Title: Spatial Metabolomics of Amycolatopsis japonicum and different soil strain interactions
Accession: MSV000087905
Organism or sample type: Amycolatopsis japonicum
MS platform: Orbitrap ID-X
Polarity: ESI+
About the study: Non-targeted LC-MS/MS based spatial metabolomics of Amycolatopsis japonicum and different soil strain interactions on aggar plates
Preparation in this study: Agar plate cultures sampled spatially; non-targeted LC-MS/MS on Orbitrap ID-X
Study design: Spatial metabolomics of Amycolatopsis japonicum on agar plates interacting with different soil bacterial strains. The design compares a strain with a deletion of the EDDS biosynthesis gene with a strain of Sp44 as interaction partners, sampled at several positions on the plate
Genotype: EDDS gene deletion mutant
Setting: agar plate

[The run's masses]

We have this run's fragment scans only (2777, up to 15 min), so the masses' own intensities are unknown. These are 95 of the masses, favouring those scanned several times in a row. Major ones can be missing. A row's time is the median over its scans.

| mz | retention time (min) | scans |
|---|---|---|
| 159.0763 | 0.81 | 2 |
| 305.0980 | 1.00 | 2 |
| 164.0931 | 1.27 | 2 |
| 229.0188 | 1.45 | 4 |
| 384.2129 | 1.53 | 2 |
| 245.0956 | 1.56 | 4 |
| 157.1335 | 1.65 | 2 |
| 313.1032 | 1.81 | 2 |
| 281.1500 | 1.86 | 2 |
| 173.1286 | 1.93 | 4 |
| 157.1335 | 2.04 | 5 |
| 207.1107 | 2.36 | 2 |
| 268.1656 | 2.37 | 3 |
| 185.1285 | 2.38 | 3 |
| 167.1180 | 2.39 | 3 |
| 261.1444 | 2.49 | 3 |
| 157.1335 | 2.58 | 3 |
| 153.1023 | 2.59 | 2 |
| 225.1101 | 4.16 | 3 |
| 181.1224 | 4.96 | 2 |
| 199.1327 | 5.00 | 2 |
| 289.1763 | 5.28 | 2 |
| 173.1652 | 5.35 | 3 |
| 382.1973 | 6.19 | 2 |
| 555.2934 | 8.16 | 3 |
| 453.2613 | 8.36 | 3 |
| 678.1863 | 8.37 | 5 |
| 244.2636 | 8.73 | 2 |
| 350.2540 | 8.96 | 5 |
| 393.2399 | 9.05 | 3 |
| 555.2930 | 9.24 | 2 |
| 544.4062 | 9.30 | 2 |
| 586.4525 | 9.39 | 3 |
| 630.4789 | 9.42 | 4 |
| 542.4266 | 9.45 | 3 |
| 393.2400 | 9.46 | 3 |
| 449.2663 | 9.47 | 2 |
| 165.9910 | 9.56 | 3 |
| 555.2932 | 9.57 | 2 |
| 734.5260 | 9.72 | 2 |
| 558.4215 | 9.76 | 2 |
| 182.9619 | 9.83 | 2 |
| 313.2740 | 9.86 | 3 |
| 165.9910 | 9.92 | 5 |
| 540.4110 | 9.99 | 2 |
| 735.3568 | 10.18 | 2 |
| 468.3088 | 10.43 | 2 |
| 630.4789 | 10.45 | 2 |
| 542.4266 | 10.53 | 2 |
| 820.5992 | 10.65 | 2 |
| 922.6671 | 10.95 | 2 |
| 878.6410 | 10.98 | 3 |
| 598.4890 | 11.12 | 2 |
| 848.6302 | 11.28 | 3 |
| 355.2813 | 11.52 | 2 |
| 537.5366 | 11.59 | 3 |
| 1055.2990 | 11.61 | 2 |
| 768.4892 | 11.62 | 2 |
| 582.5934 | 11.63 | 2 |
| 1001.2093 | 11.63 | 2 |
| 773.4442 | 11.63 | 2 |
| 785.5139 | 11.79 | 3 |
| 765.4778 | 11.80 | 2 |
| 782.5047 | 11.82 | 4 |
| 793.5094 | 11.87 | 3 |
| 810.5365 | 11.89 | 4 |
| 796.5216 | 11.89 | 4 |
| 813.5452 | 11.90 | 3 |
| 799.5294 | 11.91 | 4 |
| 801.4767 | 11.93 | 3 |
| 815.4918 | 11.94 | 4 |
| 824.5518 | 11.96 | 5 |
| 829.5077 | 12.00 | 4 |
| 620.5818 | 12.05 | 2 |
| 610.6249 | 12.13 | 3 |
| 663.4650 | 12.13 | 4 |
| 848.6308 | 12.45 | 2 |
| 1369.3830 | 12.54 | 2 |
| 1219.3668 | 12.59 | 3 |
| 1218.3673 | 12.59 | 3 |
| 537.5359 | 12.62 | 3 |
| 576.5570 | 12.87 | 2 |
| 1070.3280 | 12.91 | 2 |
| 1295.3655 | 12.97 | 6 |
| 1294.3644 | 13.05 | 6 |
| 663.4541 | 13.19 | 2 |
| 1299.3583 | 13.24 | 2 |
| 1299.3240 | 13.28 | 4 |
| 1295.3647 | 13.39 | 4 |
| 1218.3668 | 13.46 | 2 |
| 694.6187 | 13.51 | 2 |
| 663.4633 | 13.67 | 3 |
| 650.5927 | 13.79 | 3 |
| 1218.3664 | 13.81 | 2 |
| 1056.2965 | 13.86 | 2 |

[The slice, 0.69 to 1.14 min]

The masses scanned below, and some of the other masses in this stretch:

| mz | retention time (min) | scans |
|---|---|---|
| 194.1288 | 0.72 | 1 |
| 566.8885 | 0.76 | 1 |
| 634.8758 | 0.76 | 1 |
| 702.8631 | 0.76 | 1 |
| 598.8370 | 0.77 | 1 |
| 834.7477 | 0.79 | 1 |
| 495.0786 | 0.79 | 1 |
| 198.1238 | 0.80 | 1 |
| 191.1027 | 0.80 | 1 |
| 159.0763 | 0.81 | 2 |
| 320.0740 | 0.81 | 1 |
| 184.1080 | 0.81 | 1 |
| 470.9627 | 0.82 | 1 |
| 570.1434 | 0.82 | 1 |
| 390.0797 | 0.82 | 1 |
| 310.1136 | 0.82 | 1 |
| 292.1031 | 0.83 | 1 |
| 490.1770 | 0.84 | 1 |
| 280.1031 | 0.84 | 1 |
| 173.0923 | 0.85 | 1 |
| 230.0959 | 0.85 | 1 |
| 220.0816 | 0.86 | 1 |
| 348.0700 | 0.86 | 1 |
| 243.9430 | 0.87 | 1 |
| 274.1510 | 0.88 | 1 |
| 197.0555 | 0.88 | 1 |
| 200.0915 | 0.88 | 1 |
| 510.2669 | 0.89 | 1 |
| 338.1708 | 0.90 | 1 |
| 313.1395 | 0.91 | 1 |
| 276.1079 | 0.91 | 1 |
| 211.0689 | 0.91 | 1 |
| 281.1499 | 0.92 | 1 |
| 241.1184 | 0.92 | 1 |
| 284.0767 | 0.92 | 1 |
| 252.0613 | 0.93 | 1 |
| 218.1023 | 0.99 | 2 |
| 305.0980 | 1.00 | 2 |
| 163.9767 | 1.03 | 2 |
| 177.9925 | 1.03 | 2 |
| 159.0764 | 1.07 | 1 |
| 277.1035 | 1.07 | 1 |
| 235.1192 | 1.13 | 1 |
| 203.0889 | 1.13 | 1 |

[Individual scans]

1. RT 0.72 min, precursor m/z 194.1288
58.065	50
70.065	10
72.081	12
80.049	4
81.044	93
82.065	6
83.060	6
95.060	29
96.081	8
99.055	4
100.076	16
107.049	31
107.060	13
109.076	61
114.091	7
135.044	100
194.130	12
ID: Ion formula C10H16N3O+; adduct and structure open. This ion alone may not settle the call.
Peak assignments: 194.130 C10H16N3O+ (precursor) | 114.091 C6H12NO+ (loss of C4H4N2) | 109.076 C6H9N2+ (loss of C4H7NO) | 107.060 C6H7N2+ (loss of C4H9NO) | 107.049 C7H7O+ (loss of C3H9N3) | 100.076 C5H10NO+ (loss of C5H6N2) | 99.055 C4H7N2O+ (loss of C6H9N) | 96.081 C6H10N+ (loss of C4H6N2O) | 95.060 C5H7N2+ (loss of C5H9NO) | 83.060 C4H7N2+ | 82.065 C5H8N+ | 81.044 C4H5N2+ | 72.081 C4H10N+ | 70.065 C4H8N+ | 58.065 C3H8N+

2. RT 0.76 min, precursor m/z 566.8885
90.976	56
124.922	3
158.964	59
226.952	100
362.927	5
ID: Reads as salt cluster ion.

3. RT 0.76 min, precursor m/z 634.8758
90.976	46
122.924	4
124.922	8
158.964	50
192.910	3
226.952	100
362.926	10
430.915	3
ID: Reads as salt cluster ion.

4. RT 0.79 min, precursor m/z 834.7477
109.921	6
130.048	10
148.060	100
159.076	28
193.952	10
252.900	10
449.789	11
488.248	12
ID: Fragments with one fitting formula: 159.076 C6H11N2O3+, 148.060 C5H10NO4+. No confident formula. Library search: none.

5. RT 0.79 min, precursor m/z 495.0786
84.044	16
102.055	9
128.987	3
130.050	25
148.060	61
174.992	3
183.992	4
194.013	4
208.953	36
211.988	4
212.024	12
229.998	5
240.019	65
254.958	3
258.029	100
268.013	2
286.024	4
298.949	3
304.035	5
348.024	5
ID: Fragments with one fitting formula: 148.060 C5H10NO4+, 130.050 C5H8NO3+, 102.055 C4H8NO2+, 84.044 C4H6NO+. Often a marker: 84.044 (glutamate or glutamine fragment); isomers are possible. No confident formula. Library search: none.

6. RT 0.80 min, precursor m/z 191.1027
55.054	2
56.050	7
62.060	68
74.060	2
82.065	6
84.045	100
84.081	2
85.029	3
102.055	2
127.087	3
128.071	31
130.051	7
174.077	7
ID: Tentatively n5-(2-hydroxyethyl)-l-glutamine, NC(CCC(=O)NCCO)C(=O)O (C7H14N2O4, [M+H]+). Likely class: Carboxylic acids and derivatives.
Peak assignments: 130.051 C5H8NO3+ (loss of C2H7NO) | 128.071 C6H10NO2+ (loss of CH5NO2) | 84.045 C4H6NO+ | 82.065 C5H8N+ | 62.060 C2H8NO+ | 56.050 C3H6N+
Structure candidates for C7H14N2O4 [M+H]+, most likely first: 0.56 n5-(2-hydroxyethyl)-l-glutamine, NC(CCC(=O)NCCO)C(=O)O | 0.04 2-amino-5-(2-aminoethoxy)-5-oxopentanoic acid, NCCOC(=O)CCC(N)C(=O)O | 0.40 something else

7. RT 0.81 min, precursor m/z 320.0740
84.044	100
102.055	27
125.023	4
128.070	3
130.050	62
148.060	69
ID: Tentative composition C13H15NNaO7+. This ion alone may not settle the call.
Peak assignments: 148.060 C5H10NO4+ | 130.050 C5H8NO3+ | 102.055 C4H8NO2+ | 84.044 C4H6NO+

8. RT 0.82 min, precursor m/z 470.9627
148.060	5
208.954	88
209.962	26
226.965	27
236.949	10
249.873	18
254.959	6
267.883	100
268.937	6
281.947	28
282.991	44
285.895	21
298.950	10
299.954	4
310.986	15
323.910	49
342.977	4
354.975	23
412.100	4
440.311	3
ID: Reads as inorganic or metal-containing ion.

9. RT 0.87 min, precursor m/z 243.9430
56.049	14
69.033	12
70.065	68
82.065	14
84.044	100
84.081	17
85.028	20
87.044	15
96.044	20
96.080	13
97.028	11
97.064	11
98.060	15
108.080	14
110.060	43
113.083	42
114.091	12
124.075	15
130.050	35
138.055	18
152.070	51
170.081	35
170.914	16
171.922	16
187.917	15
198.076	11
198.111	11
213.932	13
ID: Precursor loses CH2O to 213.932. No confident formula. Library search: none.

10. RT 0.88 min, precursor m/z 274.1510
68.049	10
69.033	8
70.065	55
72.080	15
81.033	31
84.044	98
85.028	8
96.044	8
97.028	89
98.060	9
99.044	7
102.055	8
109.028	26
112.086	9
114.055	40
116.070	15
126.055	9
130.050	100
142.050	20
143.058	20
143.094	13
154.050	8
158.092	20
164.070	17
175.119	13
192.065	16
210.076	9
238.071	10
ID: Tentative composition C10H20N5O4+. This ion alone may not settle the call.
Peak assignments: 175.119 C6H15N4O2+ (loss of C4H5NO2) | 158.092 C6H12N3O2+ | 154.050 C7H8NO3+ | 142.050 C6H8NO3+ | 130.050 C5H8NO3+ | 126.055 C6H8NO2+ | 116.070 C5H10NO2+ | 114.055 C5H8NO2+ | 112.086 C5H10N3+ | 109.028 C6H5O2+ | 102.055 C4H8NO2+ | 99.044 C5H7O2+ | 98.060 C5H8NO+ | 97.028 C5H5O2+ | 96.044 C5H6NO+ | 85.028 C4H5O2+ | 84.044 C4H6NO+ | 81.033 C5H5O+ | 72.080 C4H10N+ | 70.065 C4H8N+ | 69.033 C4H5O+ | 68.049 C4H6N+

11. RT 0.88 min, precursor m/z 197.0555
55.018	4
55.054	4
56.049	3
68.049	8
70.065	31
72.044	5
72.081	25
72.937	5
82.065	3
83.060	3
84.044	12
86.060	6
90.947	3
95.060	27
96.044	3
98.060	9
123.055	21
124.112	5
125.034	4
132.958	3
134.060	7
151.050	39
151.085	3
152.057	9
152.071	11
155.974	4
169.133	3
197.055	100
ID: Likely formula C8H8N2O4 ([M+H]+, ion C8H9N2O4+). This scan alone may not settle the call.
Peak assignments: 197.055 C8H9N2O4+ (precursor) | 152.057 C7H8N2O2+• | 151.050 C7H7N2O2+ (loss of CH2O2) | 125.034 C5H5N2O2+ (loss of C3H4O2) | 123.055 C6H7N2O+ (loss of C2H2O3) | 98.060 C5H8NO+ (loss of C3HNO3) | 96.044 C5H6NO+ | 95.060 C5H7N2+ | 84.044 C4H6NO+ | 83.060 C4H7N2+ | 82.065 C5H8N+ | 72.044 C3H6NO+ | 68.049 C4H6N+ | 56.049 C3H6N+ | 55.054 C4H7+ | 55.018 C3H3O+

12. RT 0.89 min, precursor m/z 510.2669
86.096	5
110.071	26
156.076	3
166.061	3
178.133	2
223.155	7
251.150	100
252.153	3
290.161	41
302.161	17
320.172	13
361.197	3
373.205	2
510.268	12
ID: Fragments with one fitting formula: 110.071 C5H8N3+, 86.096 C5H12N+. Often a marker: 110.071 (histidine immonium); isomers are possible. No confident formula. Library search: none.

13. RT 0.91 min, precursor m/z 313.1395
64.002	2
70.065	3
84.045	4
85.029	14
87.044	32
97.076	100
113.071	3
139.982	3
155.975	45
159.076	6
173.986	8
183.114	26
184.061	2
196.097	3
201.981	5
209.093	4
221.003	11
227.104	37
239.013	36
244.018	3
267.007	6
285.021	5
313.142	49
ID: Fragments with one fitting formula: 159.076 C6H11N2O3+, 97.076 C5H9N2+, 87.044 C4H7O2+, 85.029 C4H5O2+. No confident formula. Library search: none.

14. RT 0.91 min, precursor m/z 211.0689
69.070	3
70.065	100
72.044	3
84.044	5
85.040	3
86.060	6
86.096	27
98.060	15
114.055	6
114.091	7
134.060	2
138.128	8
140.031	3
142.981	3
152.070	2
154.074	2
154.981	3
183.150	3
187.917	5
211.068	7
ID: Ion formula C7H12N2NaO4+; adduct and structure open. This ion alone may not settle the call.
Peak assignments: 211.068 C7H12N2NaO4+ (precursor) | 114.091 C6H12NO+ (loss of CNNaO3) | 114.055 C5H8NO2+ (loss of C2H4NNaO2) | 98.060 C5H8NO+ | 86.096 C5H12N+ | 86.060 C4H8NO+ | 84.044 C4H6NO+ | 70.065 C4H8N+

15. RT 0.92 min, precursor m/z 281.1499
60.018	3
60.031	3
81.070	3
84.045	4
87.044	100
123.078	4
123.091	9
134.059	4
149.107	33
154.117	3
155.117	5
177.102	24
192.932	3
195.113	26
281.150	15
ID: Precursor loses C5H8O4 to 149.107. Ranked ion formulas (unconfirmed): C14H21N2O4+ 0.86. The first would be C14H20N2O4 as [M+H]+. If C14H21N2O4+: peaks explained: 195.113 C10H15N2O2+, 177.102 C10H13N2O+, 155.117 C8H15N2O+, 149.107 C9H13N2+, 123.091 C7H11N2+, 87.044 C4H7O2+. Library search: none.

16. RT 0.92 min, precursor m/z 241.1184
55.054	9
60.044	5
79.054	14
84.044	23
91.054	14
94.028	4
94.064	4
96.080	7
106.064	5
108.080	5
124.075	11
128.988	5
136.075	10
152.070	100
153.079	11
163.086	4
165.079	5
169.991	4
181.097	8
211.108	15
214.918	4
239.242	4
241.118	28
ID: Ion formula C11H17N2O4+; adduct and structure open.
Peak assignments: 241.118 C11H17N2O4+ (precursor) | 211.108 C10H15N2O3+ (loss of CH2O) | 181.097 C9H13N2O2+ (loss of C2H4O2) | 163.086 C9H11N2O+ (loss of C2H6O3) | 153.079 C8H11NO2+• | 152.070 C8H10NO2+ (loss of C3H7NO2) | 136.075 C8H10NO+ | 124.075 C7H10NO+ | 108.080 C7H10N+ | 106.064 C7H8N+ | 96.080 C6H10N+ | 94.064 C6H8N+ | 94.028 C5H4NO+ | 91.054 C7H7+ | 84.044 C4H6NO+ | 79.054 C6H7+ | 60.044 C2H6NO+ | 55.054 C4H7+

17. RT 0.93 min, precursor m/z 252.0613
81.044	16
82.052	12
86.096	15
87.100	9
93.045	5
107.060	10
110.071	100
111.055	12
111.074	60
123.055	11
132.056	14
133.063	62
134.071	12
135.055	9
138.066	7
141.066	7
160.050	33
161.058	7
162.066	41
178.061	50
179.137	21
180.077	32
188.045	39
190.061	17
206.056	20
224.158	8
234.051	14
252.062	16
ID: Likely formula C10H9N3O5 ([M+H]+, ion C10H10N3O5+).
Peak assignments: 252.062 C10H10N3O5+ (precursor) | 234.051 C10H8N3O4+ (loss of H2O) | 206.056 C9H8N3O3+ (loss of CH2O2) | 190.061 C9H8N3O2+ (loss of CH2O3) | 188.045 C9H6N3O2+ (loss of CH2O2 + H2O) | 180.077 C8H10N3O2+ (loss of C2O3) | 178.061 C8H8N3O2+ (loss of C2H2O3) | 162.066 C8H8N3O+ (loss of C2H2O4) | 160.050 C8H6N3O+ (loss of C2H4O4) | 138.066 C6H8N3O+ | 135.055 C7H7N2O+ | 134.071 C7H8N3+ | 133.063 C7H7N3+• | 132.056 C7H6N3+ | 123.055 C6H7N2O+ | 111.055 C5H7N2O+ | 107.060 C6H7N2+ | 93.045 C5H5N2+ | 81.044 C4H5N2+

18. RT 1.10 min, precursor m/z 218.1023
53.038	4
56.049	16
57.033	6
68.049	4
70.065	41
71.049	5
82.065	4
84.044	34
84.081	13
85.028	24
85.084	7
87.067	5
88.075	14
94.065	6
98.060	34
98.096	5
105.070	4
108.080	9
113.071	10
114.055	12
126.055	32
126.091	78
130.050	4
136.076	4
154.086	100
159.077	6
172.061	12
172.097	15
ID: Likely formula C9H15NO5 ([M+H]+, ion C9H16NO5+). Likely class: Carboxylic acids and derivatives.
Peak assignments: 172.097 C8H14NO3+ (loss of CH2O2) | 172.061 C7H10NO4+ (loss of C2H6O) | 154.086 C8H12NO2+ (loss of CH2O2 + H2O) | 136.076 C8H10NO+ | 130.050 C5H8NO3+ (loss of C4H8O2) | 126.091 C7H12NO+ (loss of C2H4O4) | 126.055 C6H8NO2+ (loss of C3H8O3) | 114.055 C5H8NO2+ | 108.080 C7H10N+ | 105.070 C8H9+ | 98.096 C6H12N+ | 98.060 C5H8NO+ | 94.065 C6H8N+ | 88.075 C4H10NO+ | 85.028 C4H5O2+ | 84.081 C5H10N+ | 84.044 C4H6NO+ | 82.065 C5H8N+ | 71.049 C4H7O+ | 70.065 C4H8N+ | 68.049 C4H6N+ | 57.033 C3H5O+ | 56.049 C3H6N+
Structure candidates for C9H15NO5 [M+H]+, most likely first: 0.27 2-morpholin-4-ylpentanedioic acid, O=C(O)CCC(C(=O)O)N1CCOCC1 | 0.73 something else

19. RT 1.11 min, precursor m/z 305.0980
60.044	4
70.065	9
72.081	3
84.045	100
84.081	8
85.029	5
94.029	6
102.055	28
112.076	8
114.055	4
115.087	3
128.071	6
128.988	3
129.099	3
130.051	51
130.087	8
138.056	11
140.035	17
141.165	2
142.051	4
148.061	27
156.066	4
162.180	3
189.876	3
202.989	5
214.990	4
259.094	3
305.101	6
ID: Likely formula C11H16N2O8 ([M+H]+, ion C11H17N2O8+).
Peak assignments: 156.066 C7H10NO3+ | 130.087 C6H12NO2+ | 130.051 C5H8NO3+ | 128.071 C6H10NO2+ | 114.055 C5H8NO2+ | 112.076 C6H10NO+ | 102.055 C4H8NO2+ | 94.029 C5H4NO+ | 85.029 C4H5O2+ | 84.081 C5H10N+ | 84.045 C4H6NO+ | 70.065 C4H8N+ | 60.044 C2H6NO+
Structure candidates for C11H16N2O8 [M+H]+, most likely first: 0.05 NC(CCC(=O)O)C(=O)C(=O)NC(CCC(=O)O)C(=O)O | 0.05 O=C(O)CCC(N=CNC(CCC(=O)O)C(=O)O)C(=O)O (in silico) | 0.90 something else

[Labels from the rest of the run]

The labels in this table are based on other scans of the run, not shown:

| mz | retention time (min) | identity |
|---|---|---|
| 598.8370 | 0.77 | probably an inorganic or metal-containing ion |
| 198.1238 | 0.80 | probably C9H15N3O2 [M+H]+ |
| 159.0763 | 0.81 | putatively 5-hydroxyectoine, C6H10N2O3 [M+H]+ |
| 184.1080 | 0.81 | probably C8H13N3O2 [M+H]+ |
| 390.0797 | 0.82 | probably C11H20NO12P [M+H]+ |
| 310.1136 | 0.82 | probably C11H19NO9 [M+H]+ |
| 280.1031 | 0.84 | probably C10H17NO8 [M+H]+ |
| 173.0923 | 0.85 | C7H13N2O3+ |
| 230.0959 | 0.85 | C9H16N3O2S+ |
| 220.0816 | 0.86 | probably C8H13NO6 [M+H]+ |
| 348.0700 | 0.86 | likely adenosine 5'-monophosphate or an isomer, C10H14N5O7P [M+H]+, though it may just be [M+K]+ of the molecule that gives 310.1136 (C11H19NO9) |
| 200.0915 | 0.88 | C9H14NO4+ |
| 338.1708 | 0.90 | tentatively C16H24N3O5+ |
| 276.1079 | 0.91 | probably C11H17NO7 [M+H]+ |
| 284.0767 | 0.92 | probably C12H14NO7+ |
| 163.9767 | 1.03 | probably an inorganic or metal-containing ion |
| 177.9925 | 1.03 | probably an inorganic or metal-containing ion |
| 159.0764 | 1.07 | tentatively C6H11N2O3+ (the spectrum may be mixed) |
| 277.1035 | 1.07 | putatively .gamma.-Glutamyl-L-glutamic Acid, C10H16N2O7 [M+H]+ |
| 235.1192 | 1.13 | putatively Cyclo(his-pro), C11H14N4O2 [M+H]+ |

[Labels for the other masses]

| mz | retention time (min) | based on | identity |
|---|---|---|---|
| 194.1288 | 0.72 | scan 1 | probably C10H16N3O+ |
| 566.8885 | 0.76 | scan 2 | probably a salt cluster ion |
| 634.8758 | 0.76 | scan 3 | probably a salt cluster ion |
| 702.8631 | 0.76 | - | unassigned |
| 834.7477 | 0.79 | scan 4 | unassigned |
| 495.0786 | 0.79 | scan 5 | unassigned |
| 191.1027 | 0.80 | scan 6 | tentatively n5-(2-hydroxyethyl)-l-glutamine, C7H14N2O4 [M+H]+ |
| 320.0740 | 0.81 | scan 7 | tentatively C13H15NNaO7+ |
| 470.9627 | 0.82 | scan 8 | probably an inorganic or metal-containing ion |
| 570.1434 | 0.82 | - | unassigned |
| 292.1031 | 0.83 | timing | probably [M+H-H2O]+ of the molecule that gives 310.1136 (C11H19NO9) |
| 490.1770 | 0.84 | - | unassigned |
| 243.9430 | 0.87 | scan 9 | unassigned |
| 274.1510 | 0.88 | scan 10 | tentatively C10H20N5O4+ |
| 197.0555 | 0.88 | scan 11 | probably C8H8N2O4 [M+H]+ |
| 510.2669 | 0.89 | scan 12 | unassigned |
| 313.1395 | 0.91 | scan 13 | unassigned |
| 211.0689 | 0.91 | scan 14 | probably C7H12N2NaO4+ |
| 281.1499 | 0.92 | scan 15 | unassigned |
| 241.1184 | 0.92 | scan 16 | C11H17N2O4+ |
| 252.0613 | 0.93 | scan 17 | probably C10H9N3O5 [M+H]+ |
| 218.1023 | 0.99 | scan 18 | probably C9H15NO5 [M+H]+ |
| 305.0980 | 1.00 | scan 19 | probably C11H16N2O8 [M+H]+ |
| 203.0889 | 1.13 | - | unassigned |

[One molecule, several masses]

- At 0.82 min, 2 masses probably come from one molecule, C11H19NO9: 310.1136 [M+H]+ and 292.1031 [M+H-H2O]+.